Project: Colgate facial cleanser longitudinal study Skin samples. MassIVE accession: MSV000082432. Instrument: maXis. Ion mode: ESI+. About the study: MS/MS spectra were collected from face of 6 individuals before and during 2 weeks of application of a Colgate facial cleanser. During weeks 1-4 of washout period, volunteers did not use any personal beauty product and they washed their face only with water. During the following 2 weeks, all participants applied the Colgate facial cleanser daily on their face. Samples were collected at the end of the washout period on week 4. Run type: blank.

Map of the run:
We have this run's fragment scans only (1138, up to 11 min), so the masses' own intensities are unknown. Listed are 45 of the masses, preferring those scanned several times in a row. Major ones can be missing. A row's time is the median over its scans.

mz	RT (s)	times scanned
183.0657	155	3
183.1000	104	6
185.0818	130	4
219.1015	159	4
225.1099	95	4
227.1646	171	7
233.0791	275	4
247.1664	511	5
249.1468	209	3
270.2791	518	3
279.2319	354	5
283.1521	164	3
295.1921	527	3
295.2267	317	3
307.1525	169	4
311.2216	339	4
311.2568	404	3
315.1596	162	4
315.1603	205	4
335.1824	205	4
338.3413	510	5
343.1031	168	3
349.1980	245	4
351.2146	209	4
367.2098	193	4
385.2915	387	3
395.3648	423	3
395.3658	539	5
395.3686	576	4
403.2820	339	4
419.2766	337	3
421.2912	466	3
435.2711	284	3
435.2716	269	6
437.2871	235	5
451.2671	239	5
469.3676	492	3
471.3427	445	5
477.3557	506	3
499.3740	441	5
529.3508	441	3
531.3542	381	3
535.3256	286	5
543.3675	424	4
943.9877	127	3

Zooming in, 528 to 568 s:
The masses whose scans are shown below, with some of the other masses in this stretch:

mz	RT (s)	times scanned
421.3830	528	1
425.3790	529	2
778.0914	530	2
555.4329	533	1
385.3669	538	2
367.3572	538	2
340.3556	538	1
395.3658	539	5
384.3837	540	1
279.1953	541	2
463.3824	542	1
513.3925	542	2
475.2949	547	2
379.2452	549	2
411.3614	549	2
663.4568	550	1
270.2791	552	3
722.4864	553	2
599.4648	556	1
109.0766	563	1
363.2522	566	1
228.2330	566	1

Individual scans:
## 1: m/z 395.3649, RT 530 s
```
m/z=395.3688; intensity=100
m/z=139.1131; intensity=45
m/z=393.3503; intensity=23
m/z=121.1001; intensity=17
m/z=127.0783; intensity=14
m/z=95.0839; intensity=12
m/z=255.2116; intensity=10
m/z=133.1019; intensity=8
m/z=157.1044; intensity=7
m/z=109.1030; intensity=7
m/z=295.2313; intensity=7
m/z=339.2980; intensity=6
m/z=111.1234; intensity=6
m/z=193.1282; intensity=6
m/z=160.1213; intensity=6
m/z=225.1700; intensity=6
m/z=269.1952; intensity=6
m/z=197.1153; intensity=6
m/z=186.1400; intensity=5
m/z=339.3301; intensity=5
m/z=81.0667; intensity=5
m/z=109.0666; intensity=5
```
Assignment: Best ion formula, uncertain: C29H47+. A better scan would help confirm this.

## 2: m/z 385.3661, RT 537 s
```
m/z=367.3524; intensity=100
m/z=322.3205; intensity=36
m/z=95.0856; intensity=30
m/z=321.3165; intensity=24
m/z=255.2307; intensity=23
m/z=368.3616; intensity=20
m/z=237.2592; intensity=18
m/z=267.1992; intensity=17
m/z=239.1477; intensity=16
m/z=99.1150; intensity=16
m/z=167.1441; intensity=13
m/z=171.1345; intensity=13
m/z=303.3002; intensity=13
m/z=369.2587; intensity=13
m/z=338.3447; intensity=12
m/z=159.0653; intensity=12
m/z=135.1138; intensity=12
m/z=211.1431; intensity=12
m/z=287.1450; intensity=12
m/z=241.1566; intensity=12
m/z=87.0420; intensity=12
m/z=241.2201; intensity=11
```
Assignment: Best ion formula, uncertain: C24H49O3+. A better scan would help confirm this.

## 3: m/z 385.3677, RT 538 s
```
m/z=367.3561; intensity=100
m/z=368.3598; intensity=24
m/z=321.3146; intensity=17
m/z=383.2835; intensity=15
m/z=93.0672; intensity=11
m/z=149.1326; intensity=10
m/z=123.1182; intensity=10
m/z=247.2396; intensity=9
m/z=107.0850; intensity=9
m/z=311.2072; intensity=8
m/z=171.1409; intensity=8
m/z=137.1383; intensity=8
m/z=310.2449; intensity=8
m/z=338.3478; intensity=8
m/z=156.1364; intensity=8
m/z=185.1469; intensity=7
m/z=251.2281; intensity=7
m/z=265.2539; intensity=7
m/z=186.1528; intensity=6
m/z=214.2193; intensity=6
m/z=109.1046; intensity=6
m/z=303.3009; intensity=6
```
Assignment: Ion formula C24H49O3+; adduct and structure open.
Annotated peaks:
- 107.0850 = C8H11+
- 149.1326 = C11H17+
- 321.3146 = C22H41O+
- 367.3561 = C24H47O2+

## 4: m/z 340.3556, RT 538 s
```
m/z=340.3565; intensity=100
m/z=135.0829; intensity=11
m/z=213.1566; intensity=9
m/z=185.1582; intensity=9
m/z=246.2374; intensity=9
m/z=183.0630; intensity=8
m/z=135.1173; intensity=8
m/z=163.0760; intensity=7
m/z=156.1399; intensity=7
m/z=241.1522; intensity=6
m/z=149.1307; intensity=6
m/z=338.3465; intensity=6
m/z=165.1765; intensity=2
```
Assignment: Best ion formula, uncertain: C22H46NO+. A better scan would help confirm this.

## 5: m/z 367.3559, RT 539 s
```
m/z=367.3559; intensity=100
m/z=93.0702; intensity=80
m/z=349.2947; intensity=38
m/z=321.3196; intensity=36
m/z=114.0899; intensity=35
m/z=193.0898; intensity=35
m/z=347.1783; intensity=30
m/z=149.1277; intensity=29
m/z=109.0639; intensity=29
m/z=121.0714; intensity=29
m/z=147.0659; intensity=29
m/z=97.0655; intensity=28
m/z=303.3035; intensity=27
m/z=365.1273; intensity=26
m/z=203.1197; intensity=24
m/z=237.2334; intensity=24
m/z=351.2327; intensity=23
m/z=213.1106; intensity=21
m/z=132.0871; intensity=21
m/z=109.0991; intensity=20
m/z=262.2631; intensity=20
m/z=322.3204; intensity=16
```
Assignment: Best ion formula, uncertain: C24H47O2+. Some main peaks are unassigned, so the spectrum may be mixed.

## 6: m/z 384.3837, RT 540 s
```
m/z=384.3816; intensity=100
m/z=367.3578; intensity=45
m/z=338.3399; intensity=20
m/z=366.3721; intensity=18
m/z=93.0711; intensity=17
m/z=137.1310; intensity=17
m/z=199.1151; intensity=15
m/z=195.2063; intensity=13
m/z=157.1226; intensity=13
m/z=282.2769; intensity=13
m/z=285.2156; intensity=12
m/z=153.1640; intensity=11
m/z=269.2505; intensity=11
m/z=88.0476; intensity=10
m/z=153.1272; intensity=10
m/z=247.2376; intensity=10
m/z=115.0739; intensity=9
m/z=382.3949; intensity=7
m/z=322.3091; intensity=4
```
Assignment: Ion formula C24H50NO2+; adduct and structure open.
Annotated peaks:
- 93.0711 = C7H9+
- 115.0739 = C6H11O2+
- 137.1310 = C10H17+
- 153.1272 = C10H17O+
- 153.1640 = C11H21+
- 157.1226 = C9H17O2+
- 282.2769 = C18H36NO+
- 322.3091 = C21H40NO+
- 338.3399 = C22H44NO+
- 366.3721 = C24H48NO+
- 367.3578 = C24H47O2+
- 384.3816 = C24H50NO2+ (precursor)

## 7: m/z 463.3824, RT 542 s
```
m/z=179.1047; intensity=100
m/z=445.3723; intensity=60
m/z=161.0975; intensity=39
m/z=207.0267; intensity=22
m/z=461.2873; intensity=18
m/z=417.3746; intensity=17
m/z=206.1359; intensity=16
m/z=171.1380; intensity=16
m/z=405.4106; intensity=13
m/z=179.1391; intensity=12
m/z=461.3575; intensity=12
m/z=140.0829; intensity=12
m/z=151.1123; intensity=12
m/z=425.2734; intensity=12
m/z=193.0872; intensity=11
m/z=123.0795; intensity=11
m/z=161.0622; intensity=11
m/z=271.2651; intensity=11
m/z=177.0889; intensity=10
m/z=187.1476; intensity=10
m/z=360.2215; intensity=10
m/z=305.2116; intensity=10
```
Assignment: Precursor loses H2O to 445.3723, CH2O2 to 417.3746. Fragments with one fitting formula: 151.1123 C10H15O+. No formula scored well. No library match.

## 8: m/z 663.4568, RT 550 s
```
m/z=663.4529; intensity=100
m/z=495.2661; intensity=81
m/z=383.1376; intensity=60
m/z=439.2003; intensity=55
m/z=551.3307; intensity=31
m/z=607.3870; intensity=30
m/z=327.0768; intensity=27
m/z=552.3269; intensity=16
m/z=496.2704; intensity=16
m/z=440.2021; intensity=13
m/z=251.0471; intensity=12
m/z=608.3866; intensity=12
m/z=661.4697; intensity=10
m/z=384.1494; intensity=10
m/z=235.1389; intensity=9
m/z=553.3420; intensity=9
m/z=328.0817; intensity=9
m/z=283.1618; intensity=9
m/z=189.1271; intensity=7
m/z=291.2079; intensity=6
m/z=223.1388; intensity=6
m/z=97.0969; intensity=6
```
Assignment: Tentative: Tris(2,4-di-tert-butylphenyl)phosphate (C42H63O4P, [M+H]+), CC(C)(C)c1ccc(OP(=O)(Oc2ccc(C(C)(C)C)cc2C(C)(C)C)Oc2ccc(C(C)(C)C)cc2C(C)(C)C)c(C(C)(C)C)c1, or a close isomer. Class: Organic acids and derivatives / Organic phosphoric acids and derivatives.
Annotated peaks:
- 327.0768 = C18H16O4P+
- 383.1376 = C22H24O4P+
- 439.2003 = C26H32O4P+
- 495.2661 = C30H40O4P+
- 551.3307 = C34H48O4P+
- 607.3870 = C38H56O4P+
- 663.4529 = C42H64O4P+ (precursor)

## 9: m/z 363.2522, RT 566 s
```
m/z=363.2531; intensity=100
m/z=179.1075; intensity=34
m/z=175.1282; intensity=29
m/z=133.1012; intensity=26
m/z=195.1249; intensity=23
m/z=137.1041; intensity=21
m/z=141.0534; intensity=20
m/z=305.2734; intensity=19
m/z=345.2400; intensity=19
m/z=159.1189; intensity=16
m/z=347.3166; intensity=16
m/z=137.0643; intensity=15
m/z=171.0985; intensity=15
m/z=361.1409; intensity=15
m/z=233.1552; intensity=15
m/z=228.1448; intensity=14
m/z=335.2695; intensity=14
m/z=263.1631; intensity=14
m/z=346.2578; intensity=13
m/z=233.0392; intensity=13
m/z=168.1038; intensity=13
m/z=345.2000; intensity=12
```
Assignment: Ion formula C22H35O4+; adduct and structure open.

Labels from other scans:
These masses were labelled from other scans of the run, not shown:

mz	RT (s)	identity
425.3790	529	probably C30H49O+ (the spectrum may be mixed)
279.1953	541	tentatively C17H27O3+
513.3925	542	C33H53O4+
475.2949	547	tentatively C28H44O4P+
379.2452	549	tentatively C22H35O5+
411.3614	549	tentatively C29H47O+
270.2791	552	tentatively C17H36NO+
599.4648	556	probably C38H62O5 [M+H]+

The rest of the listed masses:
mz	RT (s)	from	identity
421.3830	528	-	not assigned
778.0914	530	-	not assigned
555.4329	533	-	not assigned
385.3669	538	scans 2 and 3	tentatively C24H49O3+
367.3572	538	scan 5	tentatively C24H47O2+ (the spectrum may be mixed)
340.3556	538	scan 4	tentatively C22H46NO+
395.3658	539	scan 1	tentatively C29H47+
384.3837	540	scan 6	C24H50NO2+
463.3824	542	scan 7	not assigned
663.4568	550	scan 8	tentatively Tris(2,4-di-tert-butylphenyl)phosphate or an isomer, C42H63O4P [M+H]+, usually a lab contaminant
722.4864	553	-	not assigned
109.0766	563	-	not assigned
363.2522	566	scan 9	probably C22H35O4+
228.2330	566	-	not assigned